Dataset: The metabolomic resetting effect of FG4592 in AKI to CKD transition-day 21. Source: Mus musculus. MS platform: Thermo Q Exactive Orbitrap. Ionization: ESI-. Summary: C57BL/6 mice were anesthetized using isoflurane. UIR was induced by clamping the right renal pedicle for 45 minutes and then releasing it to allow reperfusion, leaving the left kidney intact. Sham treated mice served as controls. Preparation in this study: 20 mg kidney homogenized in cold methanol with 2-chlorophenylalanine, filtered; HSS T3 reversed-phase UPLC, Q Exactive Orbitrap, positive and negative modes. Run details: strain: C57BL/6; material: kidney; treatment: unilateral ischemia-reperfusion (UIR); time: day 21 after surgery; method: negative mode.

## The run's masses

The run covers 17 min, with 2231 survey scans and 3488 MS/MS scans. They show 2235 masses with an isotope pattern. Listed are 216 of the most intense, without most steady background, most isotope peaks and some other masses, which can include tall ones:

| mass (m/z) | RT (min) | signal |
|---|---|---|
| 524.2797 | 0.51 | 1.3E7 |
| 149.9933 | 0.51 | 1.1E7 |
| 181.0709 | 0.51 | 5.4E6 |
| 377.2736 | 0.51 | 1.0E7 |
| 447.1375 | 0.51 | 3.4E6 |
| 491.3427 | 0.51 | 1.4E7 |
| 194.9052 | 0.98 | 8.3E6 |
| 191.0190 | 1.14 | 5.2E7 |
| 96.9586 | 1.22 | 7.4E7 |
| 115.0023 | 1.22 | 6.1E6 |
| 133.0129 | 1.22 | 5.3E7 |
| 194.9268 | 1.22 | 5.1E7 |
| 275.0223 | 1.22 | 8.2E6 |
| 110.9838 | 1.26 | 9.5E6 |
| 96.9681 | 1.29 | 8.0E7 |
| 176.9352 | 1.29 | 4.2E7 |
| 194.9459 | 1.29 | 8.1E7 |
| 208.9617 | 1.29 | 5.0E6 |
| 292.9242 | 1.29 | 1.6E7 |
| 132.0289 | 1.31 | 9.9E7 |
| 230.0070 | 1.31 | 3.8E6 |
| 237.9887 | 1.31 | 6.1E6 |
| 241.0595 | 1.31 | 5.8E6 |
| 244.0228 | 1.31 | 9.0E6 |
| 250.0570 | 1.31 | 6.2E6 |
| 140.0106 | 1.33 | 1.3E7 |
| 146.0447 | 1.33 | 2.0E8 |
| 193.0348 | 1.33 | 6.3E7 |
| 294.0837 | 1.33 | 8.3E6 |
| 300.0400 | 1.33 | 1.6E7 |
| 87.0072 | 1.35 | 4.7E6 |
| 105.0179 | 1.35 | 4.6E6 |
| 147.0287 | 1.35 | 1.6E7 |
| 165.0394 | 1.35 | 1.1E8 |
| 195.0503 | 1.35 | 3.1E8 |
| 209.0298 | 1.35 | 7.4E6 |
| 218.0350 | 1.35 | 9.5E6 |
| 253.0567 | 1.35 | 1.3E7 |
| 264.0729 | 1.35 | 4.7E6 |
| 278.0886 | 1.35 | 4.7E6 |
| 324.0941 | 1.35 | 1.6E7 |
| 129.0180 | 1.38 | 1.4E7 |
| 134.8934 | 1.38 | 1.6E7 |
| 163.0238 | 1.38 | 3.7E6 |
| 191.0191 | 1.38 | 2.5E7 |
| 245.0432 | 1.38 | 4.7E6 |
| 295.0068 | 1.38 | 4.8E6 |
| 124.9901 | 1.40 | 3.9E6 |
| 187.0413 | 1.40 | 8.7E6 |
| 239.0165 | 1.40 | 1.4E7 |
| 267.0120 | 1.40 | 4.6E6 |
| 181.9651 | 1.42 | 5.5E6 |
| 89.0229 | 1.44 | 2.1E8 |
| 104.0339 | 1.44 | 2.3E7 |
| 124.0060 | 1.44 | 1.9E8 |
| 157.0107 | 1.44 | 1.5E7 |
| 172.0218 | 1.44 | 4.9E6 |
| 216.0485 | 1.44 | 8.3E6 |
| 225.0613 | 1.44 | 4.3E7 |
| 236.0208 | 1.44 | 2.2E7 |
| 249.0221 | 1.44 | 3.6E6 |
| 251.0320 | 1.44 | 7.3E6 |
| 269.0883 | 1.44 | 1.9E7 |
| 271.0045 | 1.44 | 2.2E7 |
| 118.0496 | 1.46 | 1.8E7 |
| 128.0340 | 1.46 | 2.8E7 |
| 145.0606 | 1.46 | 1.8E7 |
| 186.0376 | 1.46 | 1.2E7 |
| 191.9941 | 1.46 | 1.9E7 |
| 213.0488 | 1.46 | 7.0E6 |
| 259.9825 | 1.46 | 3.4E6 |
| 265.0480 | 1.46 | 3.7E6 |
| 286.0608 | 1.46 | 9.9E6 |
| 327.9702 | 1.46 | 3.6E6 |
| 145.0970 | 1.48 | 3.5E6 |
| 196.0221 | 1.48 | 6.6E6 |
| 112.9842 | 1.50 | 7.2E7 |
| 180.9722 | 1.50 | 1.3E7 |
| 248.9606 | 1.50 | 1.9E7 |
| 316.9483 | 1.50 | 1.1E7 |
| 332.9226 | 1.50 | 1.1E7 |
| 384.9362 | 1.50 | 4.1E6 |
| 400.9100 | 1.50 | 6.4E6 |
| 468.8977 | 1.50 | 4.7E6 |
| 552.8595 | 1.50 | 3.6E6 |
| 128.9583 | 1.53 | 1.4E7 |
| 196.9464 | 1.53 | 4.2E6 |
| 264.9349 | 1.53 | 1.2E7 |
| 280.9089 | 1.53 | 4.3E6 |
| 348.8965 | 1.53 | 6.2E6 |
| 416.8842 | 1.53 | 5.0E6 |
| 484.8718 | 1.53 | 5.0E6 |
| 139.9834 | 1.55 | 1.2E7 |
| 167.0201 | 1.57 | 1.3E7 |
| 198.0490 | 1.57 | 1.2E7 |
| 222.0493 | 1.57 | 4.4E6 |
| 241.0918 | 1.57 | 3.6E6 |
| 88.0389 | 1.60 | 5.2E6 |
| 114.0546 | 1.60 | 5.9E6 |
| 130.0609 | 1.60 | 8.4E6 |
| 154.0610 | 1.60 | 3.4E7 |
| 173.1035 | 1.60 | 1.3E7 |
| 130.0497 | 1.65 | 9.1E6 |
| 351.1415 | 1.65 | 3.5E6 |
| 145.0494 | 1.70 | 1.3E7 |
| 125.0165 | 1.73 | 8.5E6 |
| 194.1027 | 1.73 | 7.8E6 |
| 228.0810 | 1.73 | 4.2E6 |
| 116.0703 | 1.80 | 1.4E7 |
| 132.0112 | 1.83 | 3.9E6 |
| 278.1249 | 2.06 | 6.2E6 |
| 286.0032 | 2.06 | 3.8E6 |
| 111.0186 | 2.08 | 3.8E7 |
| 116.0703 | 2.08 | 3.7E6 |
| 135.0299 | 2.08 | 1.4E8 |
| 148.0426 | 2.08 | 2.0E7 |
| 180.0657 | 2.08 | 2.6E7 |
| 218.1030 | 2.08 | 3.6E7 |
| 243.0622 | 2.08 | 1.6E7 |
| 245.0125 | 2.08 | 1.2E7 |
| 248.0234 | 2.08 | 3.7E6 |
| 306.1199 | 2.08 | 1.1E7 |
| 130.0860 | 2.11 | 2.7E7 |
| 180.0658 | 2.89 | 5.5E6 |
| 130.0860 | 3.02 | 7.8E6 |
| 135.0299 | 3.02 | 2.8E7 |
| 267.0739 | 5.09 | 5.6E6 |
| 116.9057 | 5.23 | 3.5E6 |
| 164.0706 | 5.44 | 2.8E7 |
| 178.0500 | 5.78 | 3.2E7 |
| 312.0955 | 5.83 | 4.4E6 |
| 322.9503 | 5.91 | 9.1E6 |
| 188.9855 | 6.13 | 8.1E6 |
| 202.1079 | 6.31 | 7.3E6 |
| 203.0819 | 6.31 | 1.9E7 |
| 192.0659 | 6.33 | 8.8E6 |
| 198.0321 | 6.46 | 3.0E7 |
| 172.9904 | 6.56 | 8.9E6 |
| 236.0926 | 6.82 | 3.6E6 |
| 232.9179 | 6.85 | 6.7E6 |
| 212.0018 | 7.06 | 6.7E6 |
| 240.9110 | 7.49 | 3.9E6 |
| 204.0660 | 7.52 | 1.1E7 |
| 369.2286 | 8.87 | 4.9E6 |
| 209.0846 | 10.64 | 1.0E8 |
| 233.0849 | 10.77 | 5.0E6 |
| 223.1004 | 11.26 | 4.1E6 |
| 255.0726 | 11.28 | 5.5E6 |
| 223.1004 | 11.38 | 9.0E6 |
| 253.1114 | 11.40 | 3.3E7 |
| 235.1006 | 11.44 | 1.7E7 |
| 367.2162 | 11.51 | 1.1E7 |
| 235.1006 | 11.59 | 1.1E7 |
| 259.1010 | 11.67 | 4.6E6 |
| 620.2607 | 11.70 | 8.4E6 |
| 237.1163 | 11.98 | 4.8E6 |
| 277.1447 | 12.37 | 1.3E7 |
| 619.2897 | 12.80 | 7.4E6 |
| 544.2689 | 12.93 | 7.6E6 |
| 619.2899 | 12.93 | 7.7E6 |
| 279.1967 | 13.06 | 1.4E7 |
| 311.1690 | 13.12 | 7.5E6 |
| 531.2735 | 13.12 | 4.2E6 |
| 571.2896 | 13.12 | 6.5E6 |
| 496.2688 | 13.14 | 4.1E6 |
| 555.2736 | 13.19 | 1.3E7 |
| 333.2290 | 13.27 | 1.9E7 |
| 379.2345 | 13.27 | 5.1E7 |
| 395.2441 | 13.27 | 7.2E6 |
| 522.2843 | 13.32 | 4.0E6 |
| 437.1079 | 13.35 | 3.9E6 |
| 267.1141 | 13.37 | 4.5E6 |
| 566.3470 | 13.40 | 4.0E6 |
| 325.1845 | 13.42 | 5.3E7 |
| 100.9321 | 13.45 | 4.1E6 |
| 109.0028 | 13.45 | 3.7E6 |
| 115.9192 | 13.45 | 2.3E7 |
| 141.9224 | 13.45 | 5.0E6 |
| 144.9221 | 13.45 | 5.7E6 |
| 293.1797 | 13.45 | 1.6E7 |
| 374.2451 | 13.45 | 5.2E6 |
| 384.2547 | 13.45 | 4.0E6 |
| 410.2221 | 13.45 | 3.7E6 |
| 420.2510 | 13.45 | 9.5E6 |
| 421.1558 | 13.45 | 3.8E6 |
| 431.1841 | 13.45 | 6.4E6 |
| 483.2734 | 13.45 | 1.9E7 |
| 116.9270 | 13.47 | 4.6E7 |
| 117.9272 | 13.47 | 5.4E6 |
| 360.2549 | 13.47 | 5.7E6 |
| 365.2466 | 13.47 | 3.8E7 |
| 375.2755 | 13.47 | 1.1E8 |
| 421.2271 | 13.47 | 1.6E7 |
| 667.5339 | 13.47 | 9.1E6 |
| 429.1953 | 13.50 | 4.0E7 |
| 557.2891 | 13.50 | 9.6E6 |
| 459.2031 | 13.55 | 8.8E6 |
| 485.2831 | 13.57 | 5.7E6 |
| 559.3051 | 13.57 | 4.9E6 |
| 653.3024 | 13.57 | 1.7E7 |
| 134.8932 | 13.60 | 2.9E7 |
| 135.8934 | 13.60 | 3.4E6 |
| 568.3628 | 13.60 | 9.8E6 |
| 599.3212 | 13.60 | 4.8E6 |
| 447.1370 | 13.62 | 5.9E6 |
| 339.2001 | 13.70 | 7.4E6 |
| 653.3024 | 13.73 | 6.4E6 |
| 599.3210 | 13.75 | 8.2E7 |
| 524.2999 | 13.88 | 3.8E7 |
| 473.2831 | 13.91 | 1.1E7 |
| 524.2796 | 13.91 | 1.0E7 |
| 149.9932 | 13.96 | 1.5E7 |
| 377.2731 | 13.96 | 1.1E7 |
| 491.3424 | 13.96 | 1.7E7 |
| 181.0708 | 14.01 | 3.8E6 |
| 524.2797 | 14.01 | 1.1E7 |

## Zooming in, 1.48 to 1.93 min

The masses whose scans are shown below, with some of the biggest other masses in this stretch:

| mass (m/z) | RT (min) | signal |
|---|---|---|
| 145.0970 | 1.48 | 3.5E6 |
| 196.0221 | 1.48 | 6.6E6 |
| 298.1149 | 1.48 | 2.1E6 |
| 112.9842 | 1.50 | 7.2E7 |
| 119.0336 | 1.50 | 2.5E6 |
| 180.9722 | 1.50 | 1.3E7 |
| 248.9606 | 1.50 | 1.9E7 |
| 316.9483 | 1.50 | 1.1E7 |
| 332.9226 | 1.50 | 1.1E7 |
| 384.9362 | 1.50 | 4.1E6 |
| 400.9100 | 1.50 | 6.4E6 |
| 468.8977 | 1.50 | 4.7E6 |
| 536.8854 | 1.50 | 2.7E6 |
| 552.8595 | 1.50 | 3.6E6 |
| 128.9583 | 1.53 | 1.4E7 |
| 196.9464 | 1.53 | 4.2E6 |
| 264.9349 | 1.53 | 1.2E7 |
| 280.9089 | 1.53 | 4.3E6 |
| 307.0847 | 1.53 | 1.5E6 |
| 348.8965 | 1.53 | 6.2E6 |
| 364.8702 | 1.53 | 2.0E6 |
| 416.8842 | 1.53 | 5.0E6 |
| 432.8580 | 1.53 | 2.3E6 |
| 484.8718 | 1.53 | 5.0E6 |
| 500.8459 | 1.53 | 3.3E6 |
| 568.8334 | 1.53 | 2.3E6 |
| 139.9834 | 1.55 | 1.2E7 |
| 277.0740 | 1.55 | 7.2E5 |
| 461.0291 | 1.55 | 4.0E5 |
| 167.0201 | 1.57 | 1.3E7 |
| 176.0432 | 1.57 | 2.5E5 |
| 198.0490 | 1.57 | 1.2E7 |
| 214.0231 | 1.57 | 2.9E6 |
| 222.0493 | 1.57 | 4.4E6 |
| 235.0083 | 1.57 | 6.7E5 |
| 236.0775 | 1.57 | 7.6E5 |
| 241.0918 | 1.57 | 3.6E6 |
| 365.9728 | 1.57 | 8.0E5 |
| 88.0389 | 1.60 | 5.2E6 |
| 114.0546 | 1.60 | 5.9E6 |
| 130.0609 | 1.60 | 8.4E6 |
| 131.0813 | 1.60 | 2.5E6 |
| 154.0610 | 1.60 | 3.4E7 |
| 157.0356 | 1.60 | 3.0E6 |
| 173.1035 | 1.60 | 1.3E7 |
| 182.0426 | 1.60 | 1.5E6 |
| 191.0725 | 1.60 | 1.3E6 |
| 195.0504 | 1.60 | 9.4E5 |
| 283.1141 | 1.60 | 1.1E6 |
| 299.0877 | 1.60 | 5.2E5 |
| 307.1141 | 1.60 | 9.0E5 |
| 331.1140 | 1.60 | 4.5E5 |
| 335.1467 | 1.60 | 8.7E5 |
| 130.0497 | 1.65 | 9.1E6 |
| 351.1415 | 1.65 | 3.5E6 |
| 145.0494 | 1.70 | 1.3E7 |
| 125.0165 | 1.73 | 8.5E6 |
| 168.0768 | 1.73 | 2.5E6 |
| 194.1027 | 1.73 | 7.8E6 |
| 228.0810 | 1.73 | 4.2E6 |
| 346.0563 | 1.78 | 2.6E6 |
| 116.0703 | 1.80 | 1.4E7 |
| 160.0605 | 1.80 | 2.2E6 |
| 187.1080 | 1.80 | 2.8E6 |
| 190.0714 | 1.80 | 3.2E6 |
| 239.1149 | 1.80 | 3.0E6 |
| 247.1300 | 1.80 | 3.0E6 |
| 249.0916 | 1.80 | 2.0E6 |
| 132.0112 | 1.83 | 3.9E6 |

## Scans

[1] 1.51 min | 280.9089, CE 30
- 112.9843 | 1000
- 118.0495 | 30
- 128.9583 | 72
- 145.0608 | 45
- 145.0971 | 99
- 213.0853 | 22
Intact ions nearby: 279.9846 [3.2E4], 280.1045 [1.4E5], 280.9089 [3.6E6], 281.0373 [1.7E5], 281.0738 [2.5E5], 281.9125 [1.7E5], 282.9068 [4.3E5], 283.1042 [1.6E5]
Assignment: Reads as salt cluster ion (C4H4O8NaK2-). Estimated probability 0.94.

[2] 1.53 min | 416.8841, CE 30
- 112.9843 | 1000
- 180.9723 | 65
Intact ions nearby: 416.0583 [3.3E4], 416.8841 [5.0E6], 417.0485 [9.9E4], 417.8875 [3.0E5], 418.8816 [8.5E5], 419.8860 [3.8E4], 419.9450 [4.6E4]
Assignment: Reads as inorganic or metal-containing ion. Estimated probability 0.80.

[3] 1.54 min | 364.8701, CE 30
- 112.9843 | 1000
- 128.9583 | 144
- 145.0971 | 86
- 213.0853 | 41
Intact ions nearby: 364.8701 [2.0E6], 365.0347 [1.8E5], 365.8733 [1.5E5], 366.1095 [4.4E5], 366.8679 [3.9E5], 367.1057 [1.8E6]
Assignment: Reads as inorganic or metal-containing ion. Estimated probability 0.80.

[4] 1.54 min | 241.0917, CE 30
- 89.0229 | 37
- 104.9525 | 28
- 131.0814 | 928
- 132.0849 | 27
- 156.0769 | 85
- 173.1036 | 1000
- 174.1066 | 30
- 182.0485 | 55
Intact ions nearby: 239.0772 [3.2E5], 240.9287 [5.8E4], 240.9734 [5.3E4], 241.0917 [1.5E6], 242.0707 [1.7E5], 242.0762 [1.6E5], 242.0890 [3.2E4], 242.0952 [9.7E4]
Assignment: Likely Arginine, NC(N)=NCCCC(N)C(=O)O (C6H14N4O2, [M-H+HCOONa]-). Estimated probability 0.78. Likely class: Carboxylic acids and derivatives. This ion alone may not settle the call.

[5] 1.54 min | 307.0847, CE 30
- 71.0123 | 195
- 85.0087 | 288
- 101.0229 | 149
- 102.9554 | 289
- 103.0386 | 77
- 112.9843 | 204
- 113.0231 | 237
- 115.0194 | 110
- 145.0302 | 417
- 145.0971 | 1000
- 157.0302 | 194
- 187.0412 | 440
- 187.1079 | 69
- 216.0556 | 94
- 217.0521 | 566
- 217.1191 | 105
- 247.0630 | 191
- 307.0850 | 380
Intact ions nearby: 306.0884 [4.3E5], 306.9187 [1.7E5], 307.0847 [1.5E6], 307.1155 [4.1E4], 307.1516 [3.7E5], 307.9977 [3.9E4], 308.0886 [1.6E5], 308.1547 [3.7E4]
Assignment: Neutral losses: C2H4O2 to 247.0630, C6H10O5 to 145.0302. Small ions: 103.0386 C4H7O3-, 71.0123 C3H3O2-.

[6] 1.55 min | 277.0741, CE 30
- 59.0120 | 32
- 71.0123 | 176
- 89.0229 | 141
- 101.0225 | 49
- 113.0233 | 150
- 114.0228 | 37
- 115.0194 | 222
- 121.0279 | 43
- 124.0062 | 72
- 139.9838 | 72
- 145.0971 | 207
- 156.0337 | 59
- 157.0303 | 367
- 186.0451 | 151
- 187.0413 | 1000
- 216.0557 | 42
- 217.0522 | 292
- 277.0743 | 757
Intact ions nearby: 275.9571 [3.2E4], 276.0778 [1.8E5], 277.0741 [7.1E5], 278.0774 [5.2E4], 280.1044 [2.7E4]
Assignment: Neutral losses: C2H4O2 to 217.0522, C6H10O5 to 115.0194. Small ions: 89.0229 C3H5O3-, 71.0123 C3H3O2-.

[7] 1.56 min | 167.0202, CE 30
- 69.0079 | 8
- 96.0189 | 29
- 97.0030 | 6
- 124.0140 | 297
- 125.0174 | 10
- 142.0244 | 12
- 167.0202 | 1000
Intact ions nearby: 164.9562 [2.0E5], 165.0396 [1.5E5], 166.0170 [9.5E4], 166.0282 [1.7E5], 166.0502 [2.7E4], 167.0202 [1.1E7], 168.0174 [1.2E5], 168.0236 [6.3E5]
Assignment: Fragments: 124.0140 C4H2N3O2-, 96.0189 C3H2N3O-. Uric acid, C5H4N4O3, [M-H]-, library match (level 2). SMILES O=c1[nH]c(=O)c2[nH]c(=O)[nH]c2[nH]1

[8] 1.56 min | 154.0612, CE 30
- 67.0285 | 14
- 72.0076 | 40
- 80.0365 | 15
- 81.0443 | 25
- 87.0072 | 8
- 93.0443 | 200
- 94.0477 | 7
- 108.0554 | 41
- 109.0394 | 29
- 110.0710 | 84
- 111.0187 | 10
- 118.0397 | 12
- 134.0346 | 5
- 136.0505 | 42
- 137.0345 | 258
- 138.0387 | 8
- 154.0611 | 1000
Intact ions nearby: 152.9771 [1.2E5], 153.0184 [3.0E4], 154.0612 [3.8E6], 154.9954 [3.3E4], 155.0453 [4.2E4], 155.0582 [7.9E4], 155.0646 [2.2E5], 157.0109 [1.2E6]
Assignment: The precursor loses H3N (ammonia) to 137.0345, H2O (water) to 136.0505, CO2 (carbon dioxide) to 110.0710. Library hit: histidine; C6H9N3O2; [M-H]-; NC(Cc1c[nH]cn1)C(=O)O. No standard was run, so an isomer is possible.

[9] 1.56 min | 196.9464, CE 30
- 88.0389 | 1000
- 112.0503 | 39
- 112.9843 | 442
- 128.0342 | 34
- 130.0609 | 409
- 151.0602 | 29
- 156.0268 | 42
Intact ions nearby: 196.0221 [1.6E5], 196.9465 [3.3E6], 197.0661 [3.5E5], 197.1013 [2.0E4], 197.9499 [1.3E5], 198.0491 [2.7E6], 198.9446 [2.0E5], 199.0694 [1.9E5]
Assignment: Reads as salt cluster ion (C3H3O6NaK-). This scan alone may not settle the call. Estimated probability 0.95.

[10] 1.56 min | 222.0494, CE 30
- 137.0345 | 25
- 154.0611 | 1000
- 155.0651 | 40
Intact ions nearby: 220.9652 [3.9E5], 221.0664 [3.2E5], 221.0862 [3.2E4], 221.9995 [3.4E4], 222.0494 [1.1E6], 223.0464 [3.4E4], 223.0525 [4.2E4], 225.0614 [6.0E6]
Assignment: Elutes with scan 8, and together they fit one molecule, C6H9N3O2, as [M-H]- there and [M-H+HCOONa]- here. Likely histidine, NC(Cc1c[nH]cn1)C(=O)O (C6H9N3O2, [M-H+HCOONa]-). Estimated probability 0.82. Likely class: Carboxylic acids and derivatives. This ion alone may not settle the call.

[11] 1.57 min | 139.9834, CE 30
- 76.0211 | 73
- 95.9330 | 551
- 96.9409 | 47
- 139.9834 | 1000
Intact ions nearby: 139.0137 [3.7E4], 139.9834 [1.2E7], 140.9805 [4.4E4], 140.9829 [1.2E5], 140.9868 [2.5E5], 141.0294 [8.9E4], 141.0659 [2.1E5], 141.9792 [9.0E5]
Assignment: Assigned ions: 96.9409 HO2S2-, 76.0211 C2H6NS-. [M-H]- of C2H7NO2S2; best candidate, uncertain: [hydroxysulfonothioyl(methyl)amino]methane, CN(C)S(=O)(O)=S. Estimated probability 0.51.
Chance of each structure for C2H7NO2S2 [M-H]-:
- [hydroxysulfonothioyl(methyl)amino]methane, CN(C)S(=O)(O)=S 0.51
- Thiotaurine, NCCS(=O)(O)=S 0.12
- (hydroxysulfonothioylamino)ethane, CCNS(=O)(O)=S 0.04
- none of these 0.33

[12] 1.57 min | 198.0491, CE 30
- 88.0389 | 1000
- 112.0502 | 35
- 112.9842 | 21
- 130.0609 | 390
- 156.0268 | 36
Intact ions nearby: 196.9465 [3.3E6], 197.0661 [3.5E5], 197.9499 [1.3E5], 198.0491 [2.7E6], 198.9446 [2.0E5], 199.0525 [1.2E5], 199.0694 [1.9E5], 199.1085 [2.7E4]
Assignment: Likely formula C4H9N3O2 ([M-H+HCOONa]-, ion C5H9N3NaO4-). This ion alone may not settle the call. Estimated probability 0.79.

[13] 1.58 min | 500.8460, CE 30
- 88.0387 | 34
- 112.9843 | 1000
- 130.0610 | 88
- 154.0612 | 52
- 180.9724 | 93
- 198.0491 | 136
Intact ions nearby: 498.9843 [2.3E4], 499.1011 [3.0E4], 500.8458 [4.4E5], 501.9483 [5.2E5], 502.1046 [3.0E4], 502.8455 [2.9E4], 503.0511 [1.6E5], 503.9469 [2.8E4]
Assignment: Reads as inorganic or metal-containing ion. Estimated probability 0.80.

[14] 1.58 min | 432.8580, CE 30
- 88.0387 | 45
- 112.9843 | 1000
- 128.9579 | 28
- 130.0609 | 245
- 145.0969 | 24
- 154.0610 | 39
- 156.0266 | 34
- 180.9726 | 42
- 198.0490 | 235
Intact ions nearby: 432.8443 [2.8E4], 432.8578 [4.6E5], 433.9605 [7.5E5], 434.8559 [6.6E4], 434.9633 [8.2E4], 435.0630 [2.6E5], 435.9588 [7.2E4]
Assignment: Reads as inorganic or metal-containing ion. Estimated probability 0.80.

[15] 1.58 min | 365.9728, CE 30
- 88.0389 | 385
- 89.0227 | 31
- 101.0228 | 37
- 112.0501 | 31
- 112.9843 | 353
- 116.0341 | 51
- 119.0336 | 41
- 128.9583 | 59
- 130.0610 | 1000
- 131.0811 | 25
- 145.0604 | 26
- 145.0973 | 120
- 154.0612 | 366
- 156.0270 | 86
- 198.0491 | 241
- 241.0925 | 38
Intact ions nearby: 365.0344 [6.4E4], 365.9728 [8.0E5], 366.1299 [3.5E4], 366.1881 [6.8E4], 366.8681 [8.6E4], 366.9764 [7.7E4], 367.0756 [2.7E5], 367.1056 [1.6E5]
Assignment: Small ions: 88.0389 C3H6NO2-.

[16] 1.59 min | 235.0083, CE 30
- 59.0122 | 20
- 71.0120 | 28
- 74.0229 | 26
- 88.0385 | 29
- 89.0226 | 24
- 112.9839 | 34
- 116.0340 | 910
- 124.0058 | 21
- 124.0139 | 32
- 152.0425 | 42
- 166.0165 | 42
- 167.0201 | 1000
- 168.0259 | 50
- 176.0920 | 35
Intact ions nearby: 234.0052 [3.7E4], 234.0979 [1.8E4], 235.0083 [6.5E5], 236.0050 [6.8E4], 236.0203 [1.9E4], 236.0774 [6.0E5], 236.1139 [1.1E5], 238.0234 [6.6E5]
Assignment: Comes out with scan 7, and the two masses fit one molecule, C5H4N4O3, as [M-H]- there and [M-H+HCOONa]- here. Likely Uric acid, O=c1[nH]c(=O)c2[nH]c(O)nc2[nH]1 (C5H4N4O3, [M-H+HCOONa]-). This ion alone may not settle the call. Estimated probability 0.72.

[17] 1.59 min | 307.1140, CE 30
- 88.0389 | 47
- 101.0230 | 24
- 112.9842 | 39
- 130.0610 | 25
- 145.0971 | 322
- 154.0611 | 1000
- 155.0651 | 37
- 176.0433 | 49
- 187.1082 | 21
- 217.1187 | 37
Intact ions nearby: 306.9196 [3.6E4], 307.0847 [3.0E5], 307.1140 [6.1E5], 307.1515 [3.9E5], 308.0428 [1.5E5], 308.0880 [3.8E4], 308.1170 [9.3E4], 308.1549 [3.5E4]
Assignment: Ranked ion formulas (unconfirmed): C11H19N2O8- 0.53. If right, neutral C11H20N2O8, [M-H]-. The spectrum may be mixed.

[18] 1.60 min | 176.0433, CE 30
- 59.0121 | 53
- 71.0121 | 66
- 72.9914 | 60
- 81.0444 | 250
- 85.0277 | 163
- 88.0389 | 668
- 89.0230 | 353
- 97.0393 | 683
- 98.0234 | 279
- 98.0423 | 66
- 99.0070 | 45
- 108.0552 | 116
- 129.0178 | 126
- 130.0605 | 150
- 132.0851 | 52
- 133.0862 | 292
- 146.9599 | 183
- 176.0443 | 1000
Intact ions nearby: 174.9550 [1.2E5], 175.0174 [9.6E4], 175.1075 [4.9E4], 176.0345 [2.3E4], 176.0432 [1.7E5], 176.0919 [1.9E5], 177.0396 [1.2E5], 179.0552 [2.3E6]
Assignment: Elutes with scan 8, and together they fit one molecule, C6H9N3O2, as [M-H]- there and [M+Na-2H]- here. Likely histidine, NC(Cc1c[nH]cn1)C(=O)O (C6H9N3O2, [M+Na-2H]-). This ion alone may not settle the call. Estimated probability 0.83. The spectrum may be mixed.

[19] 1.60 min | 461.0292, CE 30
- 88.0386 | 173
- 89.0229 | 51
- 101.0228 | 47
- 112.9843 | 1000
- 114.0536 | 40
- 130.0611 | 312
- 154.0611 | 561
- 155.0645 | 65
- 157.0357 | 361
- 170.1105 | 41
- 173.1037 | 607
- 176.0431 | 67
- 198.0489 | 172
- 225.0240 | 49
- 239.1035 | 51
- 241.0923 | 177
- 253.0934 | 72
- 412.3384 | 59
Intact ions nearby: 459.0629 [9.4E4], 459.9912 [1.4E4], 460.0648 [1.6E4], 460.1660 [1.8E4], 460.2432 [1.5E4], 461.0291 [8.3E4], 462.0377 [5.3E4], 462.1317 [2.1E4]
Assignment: Small ions: 89.0229 C3H5O3-, 88.0386 C3H6NO2-.

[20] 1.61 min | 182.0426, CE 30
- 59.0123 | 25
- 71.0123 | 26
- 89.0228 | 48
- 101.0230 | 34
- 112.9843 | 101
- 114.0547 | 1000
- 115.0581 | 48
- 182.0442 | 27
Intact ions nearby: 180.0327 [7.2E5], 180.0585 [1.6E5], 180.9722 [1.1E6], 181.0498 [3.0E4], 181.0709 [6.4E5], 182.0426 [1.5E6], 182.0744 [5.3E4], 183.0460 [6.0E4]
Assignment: Likely formula C5H9NO2 ([M-H+HCOONa]-, ion C6H9NNaO4-). This ion alone may not settle the call. Estimated probability 0.81.

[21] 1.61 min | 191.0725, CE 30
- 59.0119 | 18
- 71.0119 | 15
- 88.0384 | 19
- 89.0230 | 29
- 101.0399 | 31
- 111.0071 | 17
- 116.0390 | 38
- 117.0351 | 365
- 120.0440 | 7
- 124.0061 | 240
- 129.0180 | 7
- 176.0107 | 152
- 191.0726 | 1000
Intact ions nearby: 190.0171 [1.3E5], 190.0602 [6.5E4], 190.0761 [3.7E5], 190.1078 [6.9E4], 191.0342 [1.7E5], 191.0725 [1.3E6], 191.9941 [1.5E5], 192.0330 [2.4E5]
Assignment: Neutral losses: C2H5NO2 to 116.0390. Small ions: 89.0230 C3H5O3-.

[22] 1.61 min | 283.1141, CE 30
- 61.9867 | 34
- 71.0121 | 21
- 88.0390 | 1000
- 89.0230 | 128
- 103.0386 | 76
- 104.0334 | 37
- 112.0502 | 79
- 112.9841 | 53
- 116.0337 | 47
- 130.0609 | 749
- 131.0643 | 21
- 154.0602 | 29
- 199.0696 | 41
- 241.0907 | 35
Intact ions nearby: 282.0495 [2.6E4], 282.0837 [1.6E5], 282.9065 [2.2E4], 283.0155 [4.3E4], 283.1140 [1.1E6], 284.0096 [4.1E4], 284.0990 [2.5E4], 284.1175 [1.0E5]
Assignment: Small ions: 103.0386 C4H7O3-, 89.0230 C3H5O3-, 88.0390 C3H6NO2-.

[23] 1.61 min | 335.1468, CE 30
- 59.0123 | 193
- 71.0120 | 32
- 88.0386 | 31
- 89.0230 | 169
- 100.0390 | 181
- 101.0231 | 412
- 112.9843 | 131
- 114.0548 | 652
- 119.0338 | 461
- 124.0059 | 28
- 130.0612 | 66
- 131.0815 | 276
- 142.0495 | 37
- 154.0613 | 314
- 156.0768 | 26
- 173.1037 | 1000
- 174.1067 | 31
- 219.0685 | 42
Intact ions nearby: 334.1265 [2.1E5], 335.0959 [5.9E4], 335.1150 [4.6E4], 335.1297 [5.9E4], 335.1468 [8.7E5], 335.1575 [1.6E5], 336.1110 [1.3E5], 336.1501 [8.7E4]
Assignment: Small ions: 89.0230 C3H5O3-, 59.0123 C2H3O2-. Commonly read as 89.0230 (lactate), though other structures fit.

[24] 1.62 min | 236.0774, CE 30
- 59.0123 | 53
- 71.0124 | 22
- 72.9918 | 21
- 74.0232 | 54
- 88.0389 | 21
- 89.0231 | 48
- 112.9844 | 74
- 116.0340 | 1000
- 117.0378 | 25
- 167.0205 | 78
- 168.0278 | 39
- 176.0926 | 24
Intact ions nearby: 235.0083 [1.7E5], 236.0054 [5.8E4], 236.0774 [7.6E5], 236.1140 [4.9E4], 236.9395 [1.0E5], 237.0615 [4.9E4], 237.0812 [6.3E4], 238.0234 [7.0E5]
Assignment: Assigned ions: 116.0340 C4H6NO3-, 89.0231 C3H5O3-, 74.0232 C2H4NO2-, 59.0123 C2H3O2-. Likely formula C8H15NO7 ([M-H]-, ion C8H14NO7-). Estimated probability 0.89.

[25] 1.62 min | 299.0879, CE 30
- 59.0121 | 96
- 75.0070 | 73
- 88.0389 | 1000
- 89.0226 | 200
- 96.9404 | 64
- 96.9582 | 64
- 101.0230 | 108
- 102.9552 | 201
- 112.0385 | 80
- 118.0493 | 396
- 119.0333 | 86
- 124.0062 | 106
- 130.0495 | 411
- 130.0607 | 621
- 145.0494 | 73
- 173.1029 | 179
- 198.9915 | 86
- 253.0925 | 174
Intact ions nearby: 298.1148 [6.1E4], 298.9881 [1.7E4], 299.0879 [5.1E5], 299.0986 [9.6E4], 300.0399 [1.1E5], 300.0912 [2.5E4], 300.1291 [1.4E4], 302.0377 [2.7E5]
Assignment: Ranked ion formulas (unconfirmed): C12H15N2O7- 0.66. If right, neutral C12H16N2O7, [M-H]-. Under C12H15N2O7-: assigned ions: 130.0495 C5H8NO3-, 118.0493 C4H8NO3-, 89.0226 C3H5O3-, 88.0389 C3H6NO2-.

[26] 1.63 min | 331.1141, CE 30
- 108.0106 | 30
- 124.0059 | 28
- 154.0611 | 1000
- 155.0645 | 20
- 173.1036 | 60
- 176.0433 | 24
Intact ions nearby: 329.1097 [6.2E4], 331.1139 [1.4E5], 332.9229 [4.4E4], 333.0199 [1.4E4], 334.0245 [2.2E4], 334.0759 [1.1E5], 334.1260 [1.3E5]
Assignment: Ranked ion formulas (unconfirmed): C14H23N2O3S2- 0.08.

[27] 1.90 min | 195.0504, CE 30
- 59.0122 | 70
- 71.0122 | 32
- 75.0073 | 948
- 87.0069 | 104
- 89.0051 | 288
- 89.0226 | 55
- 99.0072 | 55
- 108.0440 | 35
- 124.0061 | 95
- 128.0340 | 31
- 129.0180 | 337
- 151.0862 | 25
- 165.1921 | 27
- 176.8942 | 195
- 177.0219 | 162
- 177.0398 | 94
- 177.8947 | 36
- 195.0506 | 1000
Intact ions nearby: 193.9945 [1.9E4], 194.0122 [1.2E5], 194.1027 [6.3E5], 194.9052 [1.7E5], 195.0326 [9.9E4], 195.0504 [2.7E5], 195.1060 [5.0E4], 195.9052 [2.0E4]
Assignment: Composition C6H11O7-; not identified further. Estimated probability 1.00.

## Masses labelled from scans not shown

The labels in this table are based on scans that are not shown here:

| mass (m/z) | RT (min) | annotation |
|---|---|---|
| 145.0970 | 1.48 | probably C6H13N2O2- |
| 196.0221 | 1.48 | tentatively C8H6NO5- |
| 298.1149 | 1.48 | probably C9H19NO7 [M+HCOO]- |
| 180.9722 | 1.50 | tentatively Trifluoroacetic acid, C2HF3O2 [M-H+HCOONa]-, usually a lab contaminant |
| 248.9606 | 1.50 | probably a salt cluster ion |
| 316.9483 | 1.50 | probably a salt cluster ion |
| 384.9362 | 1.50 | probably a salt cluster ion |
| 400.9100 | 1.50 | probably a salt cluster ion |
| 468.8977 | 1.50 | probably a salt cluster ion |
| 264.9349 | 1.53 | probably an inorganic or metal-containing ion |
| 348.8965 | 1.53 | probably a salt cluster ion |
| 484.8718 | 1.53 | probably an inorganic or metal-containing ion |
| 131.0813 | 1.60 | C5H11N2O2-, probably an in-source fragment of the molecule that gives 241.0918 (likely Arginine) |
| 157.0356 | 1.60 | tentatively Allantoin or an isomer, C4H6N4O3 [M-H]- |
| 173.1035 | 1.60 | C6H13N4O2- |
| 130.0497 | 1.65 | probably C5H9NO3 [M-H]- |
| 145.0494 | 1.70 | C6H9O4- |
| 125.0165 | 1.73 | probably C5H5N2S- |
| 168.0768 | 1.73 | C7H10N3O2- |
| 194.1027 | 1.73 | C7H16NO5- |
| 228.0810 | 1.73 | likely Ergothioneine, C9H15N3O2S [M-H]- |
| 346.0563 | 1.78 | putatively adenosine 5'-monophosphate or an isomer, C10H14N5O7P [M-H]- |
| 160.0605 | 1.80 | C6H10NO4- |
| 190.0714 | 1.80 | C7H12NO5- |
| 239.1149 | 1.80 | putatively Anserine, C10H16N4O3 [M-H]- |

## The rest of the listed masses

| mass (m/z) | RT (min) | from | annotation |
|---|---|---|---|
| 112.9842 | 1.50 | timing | probably [M-H]- of the molecule that gives 180.9722 (tentatively Trifluoroacetic acid), usually a lab contaminant |
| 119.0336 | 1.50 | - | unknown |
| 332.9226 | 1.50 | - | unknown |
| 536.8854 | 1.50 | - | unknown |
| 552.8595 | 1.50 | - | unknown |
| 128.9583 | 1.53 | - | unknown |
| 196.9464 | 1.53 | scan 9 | probably a salt cluster ion |
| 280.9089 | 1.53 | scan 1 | probably a salt cluster ion |
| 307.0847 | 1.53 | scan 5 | unknown |
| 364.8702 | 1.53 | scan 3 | probably an inorganic or metal-containing ion |
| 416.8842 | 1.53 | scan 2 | probably an inorganic or metal-containing ion |
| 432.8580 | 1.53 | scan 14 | probably an inorganic or metal-containing ion |
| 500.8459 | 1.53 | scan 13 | probably an inorganic or metal-containing ion |
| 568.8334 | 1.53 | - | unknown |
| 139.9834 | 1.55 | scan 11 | tentatively [hydroxysulfonothioyl(methyl)amino]methane, C2H7NO2S2 [M-H]- |
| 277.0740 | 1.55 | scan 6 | unknown |
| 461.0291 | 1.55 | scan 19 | unknown |
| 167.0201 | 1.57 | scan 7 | putatively Uric acid, C5H4N4O3 [M-H]- |
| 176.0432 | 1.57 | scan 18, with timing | probably [M+Na-2H]- of the molecule that gives 154.0610 (putatively histidine) |
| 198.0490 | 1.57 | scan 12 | probably C4H9N3O2 [M-H+HCOONa]- |
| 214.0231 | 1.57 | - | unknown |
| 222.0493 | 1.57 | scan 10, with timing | probably [M-H+HCOONa]- of the molecule that gives 154.0610 (putatively histidine) |
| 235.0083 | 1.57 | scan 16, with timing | probably [M-H+HCOONa]- of the molecule that gives 167.0201 (putatively Uric acid) |
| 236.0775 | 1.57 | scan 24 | probably C8H15NO7 [M-H]- |
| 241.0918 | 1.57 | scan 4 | likely Arginine, C6H14N4O2 [M-H+HCOONa]- |
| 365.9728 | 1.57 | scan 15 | unknown |
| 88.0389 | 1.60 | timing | probably an in-source fragment of the molecule that gives 198.0490 (C4H9N3O2) |
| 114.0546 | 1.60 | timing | probably [M-H]- of the molecule that gives 182.0426 (C5H9NO2) |
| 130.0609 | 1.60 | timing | probably [M-H]- of the molecule that gives 198.0490 (C4H9N3O2) |
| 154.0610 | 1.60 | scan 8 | putatively histidine, C6H9N3O2 [M-H]- |
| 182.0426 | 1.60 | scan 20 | probably C5H9NO2 [M-H+HCOONa]- |
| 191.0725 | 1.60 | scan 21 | unknown |
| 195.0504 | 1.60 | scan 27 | C6H11O7- |
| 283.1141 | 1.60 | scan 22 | unknown |
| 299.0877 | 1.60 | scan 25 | unknown |
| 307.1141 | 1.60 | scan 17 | unknown |
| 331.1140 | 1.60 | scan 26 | unknown |
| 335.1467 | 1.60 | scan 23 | unknown |
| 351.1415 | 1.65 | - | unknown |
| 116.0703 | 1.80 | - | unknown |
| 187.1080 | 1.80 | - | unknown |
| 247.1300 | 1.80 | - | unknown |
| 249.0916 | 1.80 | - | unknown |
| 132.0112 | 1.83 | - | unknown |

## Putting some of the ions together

- At 1.50 min, 2 masses probably come from one molecule, tentatively Trifluoroacetic acid (C2HF3O2), usually a lab contaminant: 180.9722 [M-H+HCOONa]- and 112.9842 [M-H]-.
- At 1.57 min, 2 masses probably come from one molecule, putatively Uric acid (C5H4N4O3): 167.0201 [M-H]- and 235.0083 [M-H+HCOONa]-.
- At 1.57 min, 2 masses probably come from one molecule, likely Arginine (C6H14N4O2): 241.0918 [M-H+HCOONa]- and 131.0813 fragment.
- At 1.57 min, 3 masses probably come from one molecule, C4H9N3O2: 198.0490 [M-H+HCOONa]-, 130.0609 [M-H]- and 88.0389 fragment.
- At 1.60 min, 3 masses probably come from one molecule, putatively histidine (C6H9N3O2): 154.0610 [M-H]-, 176.0432 [M+Na-2H]- and 222.0493 [M-H+HCOONa]-.
- At 1.60 min, 2 masses probably come from one molecule, C5H9NO2: 182.0426 [M-H+HCOONa]- and 114.0546 [M-H]-.